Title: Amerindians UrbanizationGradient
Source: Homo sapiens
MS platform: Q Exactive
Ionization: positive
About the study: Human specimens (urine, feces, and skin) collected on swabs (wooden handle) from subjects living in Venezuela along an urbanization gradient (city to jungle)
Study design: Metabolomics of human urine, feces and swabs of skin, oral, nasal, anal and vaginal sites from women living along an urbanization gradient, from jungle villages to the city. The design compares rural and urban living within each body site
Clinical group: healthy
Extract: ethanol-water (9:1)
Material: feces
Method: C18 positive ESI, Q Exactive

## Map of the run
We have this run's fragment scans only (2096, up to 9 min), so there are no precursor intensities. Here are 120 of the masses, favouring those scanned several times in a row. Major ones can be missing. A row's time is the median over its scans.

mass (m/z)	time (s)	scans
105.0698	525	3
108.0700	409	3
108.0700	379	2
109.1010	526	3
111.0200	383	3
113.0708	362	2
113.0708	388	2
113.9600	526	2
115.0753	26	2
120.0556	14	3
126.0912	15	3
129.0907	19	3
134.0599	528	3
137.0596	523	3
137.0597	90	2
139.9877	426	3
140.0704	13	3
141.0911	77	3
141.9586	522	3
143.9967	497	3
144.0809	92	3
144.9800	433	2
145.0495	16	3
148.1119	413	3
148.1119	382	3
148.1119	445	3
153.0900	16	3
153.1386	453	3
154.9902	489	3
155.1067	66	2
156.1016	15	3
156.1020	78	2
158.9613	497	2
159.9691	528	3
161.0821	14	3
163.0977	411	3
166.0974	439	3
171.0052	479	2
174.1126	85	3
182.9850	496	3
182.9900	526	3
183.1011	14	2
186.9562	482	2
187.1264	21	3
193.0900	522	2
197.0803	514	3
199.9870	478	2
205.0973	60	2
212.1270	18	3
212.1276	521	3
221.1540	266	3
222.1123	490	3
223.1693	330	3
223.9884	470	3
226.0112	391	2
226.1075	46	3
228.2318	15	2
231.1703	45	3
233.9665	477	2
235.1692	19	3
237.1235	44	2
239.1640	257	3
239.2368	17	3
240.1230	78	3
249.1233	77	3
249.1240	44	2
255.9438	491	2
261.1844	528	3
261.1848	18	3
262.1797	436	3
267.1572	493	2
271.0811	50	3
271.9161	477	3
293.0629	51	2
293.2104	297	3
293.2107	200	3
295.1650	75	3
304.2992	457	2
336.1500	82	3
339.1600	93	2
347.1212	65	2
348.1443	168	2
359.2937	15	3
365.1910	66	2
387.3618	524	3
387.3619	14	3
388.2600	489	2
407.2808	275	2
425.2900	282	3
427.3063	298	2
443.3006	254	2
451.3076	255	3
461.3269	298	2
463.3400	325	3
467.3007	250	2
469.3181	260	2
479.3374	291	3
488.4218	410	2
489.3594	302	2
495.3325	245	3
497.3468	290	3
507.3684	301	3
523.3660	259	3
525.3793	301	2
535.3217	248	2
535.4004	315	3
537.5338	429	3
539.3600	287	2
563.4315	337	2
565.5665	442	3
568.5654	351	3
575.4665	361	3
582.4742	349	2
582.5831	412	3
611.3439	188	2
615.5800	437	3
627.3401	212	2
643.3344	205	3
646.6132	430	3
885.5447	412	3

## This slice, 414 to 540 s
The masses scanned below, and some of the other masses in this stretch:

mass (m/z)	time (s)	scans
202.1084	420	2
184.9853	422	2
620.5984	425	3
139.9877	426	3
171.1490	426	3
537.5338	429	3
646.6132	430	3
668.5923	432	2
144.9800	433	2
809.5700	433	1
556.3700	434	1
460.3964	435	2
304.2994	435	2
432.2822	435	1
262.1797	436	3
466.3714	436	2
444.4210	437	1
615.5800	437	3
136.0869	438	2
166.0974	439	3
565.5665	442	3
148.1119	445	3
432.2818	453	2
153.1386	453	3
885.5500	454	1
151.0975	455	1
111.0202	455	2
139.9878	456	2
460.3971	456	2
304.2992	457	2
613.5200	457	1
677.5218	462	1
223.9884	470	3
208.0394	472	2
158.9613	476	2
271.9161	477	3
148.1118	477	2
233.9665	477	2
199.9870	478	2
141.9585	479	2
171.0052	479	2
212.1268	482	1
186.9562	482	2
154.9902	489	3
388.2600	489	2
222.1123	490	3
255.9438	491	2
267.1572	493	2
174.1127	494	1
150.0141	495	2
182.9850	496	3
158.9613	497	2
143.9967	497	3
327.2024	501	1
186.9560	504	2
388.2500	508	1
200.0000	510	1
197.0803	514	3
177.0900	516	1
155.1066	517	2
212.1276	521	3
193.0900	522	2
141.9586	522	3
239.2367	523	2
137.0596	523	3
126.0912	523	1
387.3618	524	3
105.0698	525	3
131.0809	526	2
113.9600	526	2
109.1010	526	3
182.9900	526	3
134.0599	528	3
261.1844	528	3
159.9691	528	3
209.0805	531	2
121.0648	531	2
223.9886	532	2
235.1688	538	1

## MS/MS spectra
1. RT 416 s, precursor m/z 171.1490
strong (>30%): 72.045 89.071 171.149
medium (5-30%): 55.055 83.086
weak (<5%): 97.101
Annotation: C9H19N2O+; most likely C9H18N2O as [M+H]+. No structure assigned.
Chance of each structure for C9H18N2O [M+H]+: 3-Cyclohexyl-1,1-dimethylurea, CN(C)C(=O)NC1CCCCC1, p=0.28 | not listed, p=0.72
Peaks: 171.149 = C9H19N2O+ precursor | 97.101 = C7H13+ loss of C2H6N2O | 89.071 = C3H9N2O+ loss of C6H10 | 83.086 = C6H11+ loss of C3H8N2O | 72.045 = C3H6NO+ loss of C6H13N | 55.055 = C4H7+

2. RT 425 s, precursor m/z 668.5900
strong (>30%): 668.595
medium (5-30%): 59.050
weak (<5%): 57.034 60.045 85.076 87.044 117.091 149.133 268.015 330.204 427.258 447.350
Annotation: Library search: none. Formula: undetermined. Fragments with one fitting formula: 149.133 C11H17+, 87.044 C4H7O2+, 85.076 C4H9N2+, 60.045 C2H6NO+, 59.050 C3H7O+, 57.034 C3H5O+.

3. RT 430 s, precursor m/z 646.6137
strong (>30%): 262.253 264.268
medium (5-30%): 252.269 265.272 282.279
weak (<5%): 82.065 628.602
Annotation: Level 3: Cer 42:3;O2 | C42H79NO3 | [M+H]+. Sum composition; the individual chains are not resolved.
Peaks: 628.602 = C42H78NO2+ loss of H2O | 282.279 = C18H36NO+ | 264.268 = C18H34N+ | 262.253 = C18H32N+ | 252.269 = C17H34N+ | 82.065 = C5H8N+

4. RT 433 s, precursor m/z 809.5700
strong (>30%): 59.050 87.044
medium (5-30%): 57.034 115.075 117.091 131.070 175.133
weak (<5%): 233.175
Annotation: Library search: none. Formula: undetermined. Fragments with one fitting formula: 87.044 C4H7O2+, 59.050 C3H7O+, 57.034 C3H5O+.

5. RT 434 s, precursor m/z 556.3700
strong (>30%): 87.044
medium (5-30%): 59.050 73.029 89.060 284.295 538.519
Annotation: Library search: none. Candidate ion formulas, none certain: C26H54NO11+, score 0.14. Fragments with one fitting formula: 89.060 C4H9O2+, 87.044 C4H7O2+, 73.029 C3H5O2+, 59.050 C3H7O+.

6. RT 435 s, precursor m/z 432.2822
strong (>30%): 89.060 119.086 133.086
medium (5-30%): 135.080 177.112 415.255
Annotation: [M+NH4]+ of C18H38O10; best candidate, uncertain: Nonaethylene glycol, OCCOCCOCCOCCOCCOCCOCCOCCOCCO.
Chance of each structure for C18H38O10 [M+NH4]+: Nonaethylene glycol, OCCOCCOCCOCCOCCOCCOCCOCCOCCO, p=0.65 | not listed, p=0.35
Peaks: 415.255 = C18H39O10+ loss of NH3 | 177.112 = C8H17O4+ | 135.080 = C9H11O+ | 133.086 = C6H13O3+ | 119.086 = C9H11+ | 89.060 = C4H9O2+

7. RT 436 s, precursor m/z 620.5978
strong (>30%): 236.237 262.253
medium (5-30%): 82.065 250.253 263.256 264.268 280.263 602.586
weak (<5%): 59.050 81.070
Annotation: C40H78NO3+; most likely C40H77NO3 as [M+H]+. No structure assigned.
Peaks: 602.586 = C40H76NO2+ loss of H2O | 280.263 = C18H34NO+ | 264.268 = C18H34N+ | 262.253 = C18H32N+ | 250.253 = C17H32N+ | 236.237 = C16H30N+ | 82.065 = C5H8N+ | 81.070 = C6H9+ | 59.050 = C3H7O+

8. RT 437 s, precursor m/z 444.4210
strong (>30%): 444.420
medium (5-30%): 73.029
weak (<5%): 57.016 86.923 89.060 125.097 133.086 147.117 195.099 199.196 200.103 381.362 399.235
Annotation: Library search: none. Formula: undetermined. Fragments with one fitting formula: 147.117 C11H15+, 125.097 C8H13O+, 89.060 C4H9O2+, 73.029 C3H5O2+. Often a marker: 89.060 (polyethylene glycol unit); isomers are possible.

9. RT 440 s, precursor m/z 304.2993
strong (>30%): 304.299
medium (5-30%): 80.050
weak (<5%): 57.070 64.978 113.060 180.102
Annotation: [M]+ of C21H38N; probably Cetylpyridinium, CCCCCCCCCCCCCCCC[n+]1ccccc1 or a near isomer. Likely class: Pyridines and derivatives.
Peaks: 304.299 = C21H38N+ precursor | 80.050 = C5H6N+ | 57.070 = C4H9+

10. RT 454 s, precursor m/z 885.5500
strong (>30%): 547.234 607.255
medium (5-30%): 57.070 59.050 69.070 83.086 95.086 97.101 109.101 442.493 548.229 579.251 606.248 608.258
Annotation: Best ion formula, uncertain: C45H83NaO13P+.

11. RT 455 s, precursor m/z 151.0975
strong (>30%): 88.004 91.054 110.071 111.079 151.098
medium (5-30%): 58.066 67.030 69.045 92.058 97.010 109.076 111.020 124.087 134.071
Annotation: The ion is C7H11N4+. This ion alone may not settle the call.

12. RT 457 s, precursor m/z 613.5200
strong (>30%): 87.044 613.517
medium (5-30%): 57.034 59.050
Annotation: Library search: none. Formula: undetermined. Fragments with one fitting formula: 87.044 C4H7O2+, 59.050 C3H7O+, 57.034 C3H5O+.

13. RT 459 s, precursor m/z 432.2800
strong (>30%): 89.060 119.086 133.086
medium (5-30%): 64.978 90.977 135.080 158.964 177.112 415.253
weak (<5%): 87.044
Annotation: [M+NH4]+ of C18H38O10; best candidate, uncertain: Nonaethylene glycol, OCCOCCOCCOCCOCCOCCOCCOCCOCCO. Likely class: Organooxygen compounds.
Chance of each structure for C18H38O10 [M+NH4]+: Nonaethylene glycol, OCCOCCOCCOCCOCCOCCOCCOCCOCCO, p=0.65 | not listed, p=0.35
Peaks: 415.253 = C18H39O10+ loss of NH3 | 177.112 = C8H17O4+ | 135.080 = C9H11O+ | 133.086 = C6H13O3+ | 119.086 = C9H11+ | 89.060 = C4H9O2+ | 87.044 = C4H7O2+

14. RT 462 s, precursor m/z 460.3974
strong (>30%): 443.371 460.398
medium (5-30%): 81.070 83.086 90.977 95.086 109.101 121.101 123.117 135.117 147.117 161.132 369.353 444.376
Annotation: Best ion formula, uncertain: C30H54NS+.
Peaks: 460.398 = C30H54NS+ precursor | 443.371 = C30H51S+ loss of NH3 | 161.132 = C12H17+ | 147.117 = C11H15+ | 135.117 = C10H15+ | 123.117 = C9H15+ | 109.101 = C8H13+ | 95.086 = C7H11+ | 83.086 = C6H11+ | 81.070 = C6H9+

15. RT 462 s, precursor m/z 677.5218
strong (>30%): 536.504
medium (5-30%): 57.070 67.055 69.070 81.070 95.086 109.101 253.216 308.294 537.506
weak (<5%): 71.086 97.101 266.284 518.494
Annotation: Probably PE-Cer 34:1;O3, C36H73N2O7P, as [M+H]+.
Peaks: 536.504 = C34H66NO3+ | 518.494 = C34H64NO2+ | 308.294 = C20H38NO+ | 266.284 = C18H36N+ | 253.216 = C16H29O2+ | 109.101 = C8H13+ | 97.101 = C7H13+ | 95.086 = C7H11+ | 81.070 = C6H9+ | 71.086 = C5H11+ | 69.070 = C5H9+ | 67.055 = C5H7+ | 57.070 = C4H9+

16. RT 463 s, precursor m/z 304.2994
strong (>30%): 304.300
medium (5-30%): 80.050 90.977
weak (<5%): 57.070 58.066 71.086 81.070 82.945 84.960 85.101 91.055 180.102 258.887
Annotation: [M]+ of C21H38N; probably Cetylpyridinium, CCCCCCCCCCCCCCCC[n+]1ccccc1 or a near isomer.
Peaks: 304.300 = C21H38N+ precursor | 91.055 = C7H7+ | 85.101 = C6H13+ | 81.070 = C6H9+ | 80.050 = C5H6N+ | 71.086 = C5H11+ | 58.066 = C3H8N+ | 57.070 = C4H9+

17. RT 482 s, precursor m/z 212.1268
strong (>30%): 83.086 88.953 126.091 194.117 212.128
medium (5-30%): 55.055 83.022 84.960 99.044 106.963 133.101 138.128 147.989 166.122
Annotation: Best ion formula, uncertain: C11H18NO3+.
Peaks: 212.128 = C11H18NO3+ precursor | 194.117 = C11H16NO2+ loss of H2O | 166.122 = C10H16NO+ loss of CH2O2 | 138.128 = C9H16N+ loss of C2H2O3 | 133.101 = C10H13+ loss of CH5NO3 | 126.091 = C7H12NO+ loss of C4H6O2 | 99.044 = C5H7O2+ | 83.086 = C6H11+ | 55.055 = C4H7+

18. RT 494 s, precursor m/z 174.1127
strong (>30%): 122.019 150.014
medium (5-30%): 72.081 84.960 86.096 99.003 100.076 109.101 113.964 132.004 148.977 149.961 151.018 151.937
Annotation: C8H16NO3+; most likely C8H15NO3 as [M+H]+. No structure assigned. Much of the strong signal is not assigned to this ion.

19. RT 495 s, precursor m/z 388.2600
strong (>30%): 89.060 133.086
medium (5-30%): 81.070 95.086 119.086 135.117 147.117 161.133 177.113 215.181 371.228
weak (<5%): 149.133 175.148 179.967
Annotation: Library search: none. Candidate ion formulas, none certain: C20H39NO4P+, score 0.15. Fragments with one fitting formula: 161.133 C12H17+, 147.117 C11H15+, 135.117 C10H15+, 119.086 C9H11+, 95.086 C7H11+, 89.060 C4H9O2+, 81.070 C6H9+. Often a marker: 89.060 (polyethylene glycol unit); isomers are possible.

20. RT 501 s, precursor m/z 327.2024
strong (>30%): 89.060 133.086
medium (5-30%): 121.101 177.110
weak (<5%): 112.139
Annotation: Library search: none. Candidate ion formulas, none certain: C15H27N4O4+, score 0.24; C14H31O8+, score 0.10. Fragments with one fitting formula: 89.060 C4H9O2+. Often a marker: 89.060 (polyethylene glycol unit); isomers are possible.

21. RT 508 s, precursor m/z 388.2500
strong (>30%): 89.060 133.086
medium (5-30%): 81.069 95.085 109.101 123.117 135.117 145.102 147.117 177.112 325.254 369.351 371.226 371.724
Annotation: [M+NH4]+ of C16H34O9; probably Octaethylene glycol, OCCOCCOCCOCCOCCOCCOCCOCCO or a near isomer.
Chance of each structure for C16H34O9 [M+NH4]+: Octaethylene glycol, OCCOCCOCCOCCOCCOCCOCCOCCO, p=0.42 | not listed, p=0.58
Peaks: 371.226 = C16H35O9+ loss of NH3 | 177.112 = C8H17O4+ | 147.117 = C11H15+ | 145.102 = C11H13+ | 135.117 = C10H15+ | 133.086 = C6H13O3+ | 123.117 = C9H15+ | 109.101 = C8H13+ | 95.085 = C7H11+ | 89.060 = C4H9O2+ | 81.069 = C6H9+

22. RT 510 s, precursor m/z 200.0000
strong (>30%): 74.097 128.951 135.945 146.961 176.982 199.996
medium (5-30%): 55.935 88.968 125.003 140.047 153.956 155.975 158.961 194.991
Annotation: Likely inorganic or metal-containing ion.

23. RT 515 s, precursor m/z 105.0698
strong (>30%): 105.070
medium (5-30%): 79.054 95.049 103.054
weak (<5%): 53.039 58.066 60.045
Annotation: The ion is C8H9+.

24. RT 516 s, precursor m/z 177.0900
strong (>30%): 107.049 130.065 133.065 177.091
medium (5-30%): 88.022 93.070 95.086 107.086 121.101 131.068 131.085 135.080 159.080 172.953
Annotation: Best ion formula, uncertain: C11H13O2+.
Peaks: 177.091 = C11H13O2+ precursor | 159.080 = C11H11O+ loss of H2O | 135.080 = C9H11O+ loss of C2H2O | 133.065 = C9H9O+ loss of C2H4O | 131.085 = C10H11+ loss of CH2O2 | 107.086 = C8H11+ loss of C3H2O2 | 107.049 = C7H7O+ loss of C4H6O | 95.086 = C7H11+ loss of C4H2O2 | 93.070 = C7H9+ loss of C4H4O2

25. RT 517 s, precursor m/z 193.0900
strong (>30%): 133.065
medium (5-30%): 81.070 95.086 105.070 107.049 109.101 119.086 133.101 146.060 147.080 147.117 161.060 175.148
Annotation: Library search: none. Formula: undetermined. Fragments with one fitting formula: 147.117 C11H15+, 133.101 C10H13+.

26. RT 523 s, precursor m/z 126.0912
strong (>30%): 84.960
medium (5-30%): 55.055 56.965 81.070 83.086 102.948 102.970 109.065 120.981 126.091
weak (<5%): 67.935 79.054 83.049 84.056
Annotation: The ion is C7H12NO+. A better scan would help confirm this. Much of the strong signal is not assigned to this ion.

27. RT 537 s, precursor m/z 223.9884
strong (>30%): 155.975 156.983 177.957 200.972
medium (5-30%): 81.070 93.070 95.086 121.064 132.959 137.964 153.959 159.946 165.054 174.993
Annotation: Likely inorganic or metal-containing ion.

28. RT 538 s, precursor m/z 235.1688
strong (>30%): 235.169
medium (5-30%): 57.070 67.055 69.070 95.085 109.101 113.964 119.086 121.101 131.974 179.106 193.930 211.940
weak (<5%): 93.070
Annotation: C15H23O2+; most likely C15H22O2 as [M+H]+. No structure assigned.
Peaks: 235.169 = C15H23O2+ precursor | 179.106 = C11H15O2+ loss of C4H8 | 119.086 = C9H11+ | 109.101 = C8H13+ | 95.085 = C7H11+ | 93.070 = C7H9+ | 69.070 = C5H9+ | 67.055 = C5H7+ | 57.070 = C4H9+

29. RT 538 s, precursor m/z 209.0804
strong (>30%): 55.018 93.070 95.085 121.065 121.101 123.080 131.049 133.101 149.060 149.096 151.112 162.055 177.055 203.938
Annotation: [M+H-H2O]+ of C11H14O5; best candidate, uncertain: Genipin, COC(=O)C1=COC(O)C2C(CO)=CCC12.
Chance of each structure: Genipin, COC(=O)C1=COC(O)C2C(CO)=CCC12 as [M+H-H2O]+, p=0.57 | COC(=O)C1=COC2OCC3=CCC1C32 as [M+H]+, p=0.04 | COC(=O)C1=COC(O)C2C(C)=CC(O)C12 as [M+H-H2O]+ (in silico), p=0.03 | not listed, p=0.36
Peaks: 177.055 = C10H9O3+ loss of CH4O | 149.060 = C9H9O2+ loss of C2H4O2 | 131.049 = C9H7O+ loss of C2H6O3 | 123.080 = C8H11O+ loss of C3H2O3 | 121.065 = C8H9O+ loss of C3H4O3 | 95.085 = C7H11+ | 93.070 = C7H9+ | 55.018 = C3H3O+

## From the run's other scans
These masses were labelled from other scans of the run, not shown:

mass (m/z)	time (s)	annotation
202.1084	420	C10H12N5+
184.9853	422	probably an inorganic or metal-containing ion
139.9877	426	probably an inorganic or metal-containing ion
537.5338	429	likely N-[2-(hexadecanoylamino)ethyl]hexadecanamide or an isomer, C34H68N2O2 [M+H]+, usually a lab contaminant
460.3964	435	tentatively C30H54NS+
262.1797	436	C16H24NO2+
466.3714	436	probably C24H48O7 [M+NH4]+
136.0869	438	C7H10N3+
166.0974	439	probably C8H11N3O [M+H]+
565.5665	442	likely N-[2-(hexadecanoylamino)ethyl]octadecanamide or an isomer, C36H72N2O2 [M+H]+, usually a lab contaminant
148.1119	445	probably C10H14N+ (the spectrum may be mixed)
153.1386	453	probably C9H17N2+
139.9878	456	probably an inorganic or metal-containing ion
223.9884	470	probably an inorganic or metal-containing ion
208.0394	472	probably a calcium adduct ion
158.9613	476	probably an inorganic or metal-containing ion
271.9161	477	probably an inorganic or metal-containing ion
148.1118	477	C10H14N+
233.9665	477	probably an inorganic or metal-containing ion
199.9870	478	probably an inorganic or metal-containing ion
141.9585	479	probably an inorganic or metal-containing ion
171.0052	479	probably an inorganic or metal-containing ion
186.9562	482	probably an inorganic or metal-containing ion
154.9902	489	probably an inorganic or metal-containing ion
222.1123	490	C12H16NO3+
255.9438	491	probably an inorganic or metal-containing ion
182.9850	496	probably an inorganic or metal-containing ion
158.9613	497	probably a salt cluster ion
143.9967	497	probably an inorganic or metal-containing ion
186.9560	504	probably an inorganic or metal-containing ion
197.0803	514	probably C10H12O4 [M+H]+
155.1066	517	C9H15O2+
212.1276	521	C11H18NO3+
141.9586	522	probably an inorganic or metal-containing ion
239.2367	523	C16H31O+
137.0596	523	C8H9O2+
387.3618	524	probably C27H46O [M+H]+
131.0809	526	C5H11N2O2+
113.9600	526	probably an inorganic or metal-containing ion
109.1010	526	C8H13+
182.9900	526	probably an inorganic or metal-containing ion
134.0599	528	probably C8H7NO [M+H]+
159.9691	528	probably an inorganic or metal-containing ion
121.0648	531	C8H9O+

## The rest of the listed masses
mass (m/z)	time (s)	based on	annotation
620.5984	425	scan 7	probably C40H77NO3 [M+H]+
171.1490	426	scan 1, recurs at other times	probably C9H18N2O [M+H]+ (perhaps background, or a peak's tail)
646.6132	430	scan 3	Cer 42:3;O2, C42H79NO3 [M+H]+
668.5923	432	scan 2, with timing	probably [M+Na]+ of the molecule that gives 646.6132 (Cer 42:3;O2)
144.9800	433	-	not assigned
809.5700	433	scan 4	not assigned
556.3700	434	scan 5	not assigned
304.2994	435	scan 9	likely Cetylpyridinium or an isomer, C21H38N [M]+, usually a lab contaminant
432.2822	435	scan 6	tentatively Nonaethylene glycol, C18H38O10 [M+NH4]+, usually a lab contaminant
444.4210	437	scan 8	not assigned
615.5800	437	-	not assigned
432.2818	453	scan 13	tentatively Nonaethylene glycol, C18H38O10 [M+NH4]+, usually a lab contaminant
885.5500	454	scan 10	tentatively C45H83NaO13P+
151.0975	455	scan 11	probably C7H11N4+
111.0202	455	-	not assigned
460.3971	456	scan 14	tentatively C30H54NS+
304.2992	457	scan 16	likely Cetylpyridinium or an isomer, C21H38N [M]+, usually a lab contaminant
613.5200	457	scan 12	not assigned
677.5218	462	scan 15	likely PE-Cer 34:1;O3, C36H73N2O7P [M+H]+
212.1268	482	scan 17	tentatively C11H18NO3+
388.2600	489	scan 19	not assigned
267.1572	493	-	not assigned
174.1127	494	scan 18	probably C8H15NO3 [M+H]+ (the spectrum may be mixed)
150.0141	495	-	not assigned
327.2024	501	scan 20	not assigned
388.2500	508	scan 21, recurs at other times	likely Octaethylene glycol or an isomer, C16H34O9 [M+NH4]+, usually a lab contaminant (perhaps background, or a peak's tail)
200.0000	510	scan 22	probably an inorganic or metal-containing ion
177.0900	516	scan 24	tentatively C11H13O2+
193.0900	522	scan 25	not assigned
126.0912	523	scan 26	probably C7H12NO+ (the spectrum may be mixed)
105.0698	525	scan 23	probably C8H9+
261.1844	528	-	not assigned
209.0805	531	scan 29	tentatively Genipin, C11H14O5 [M+H-H2O]+
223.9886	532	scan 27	probably an inorganic or metal-containing ion
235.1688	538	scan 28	probably C15H22O2 [M+H]+

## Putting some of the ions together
- At 430 s, 2 masses probably come from one molecule, Cer 42:3;O2 (C42H79NO3): 646.6132 [M+H]+ and 668.5923 [M+Na]+.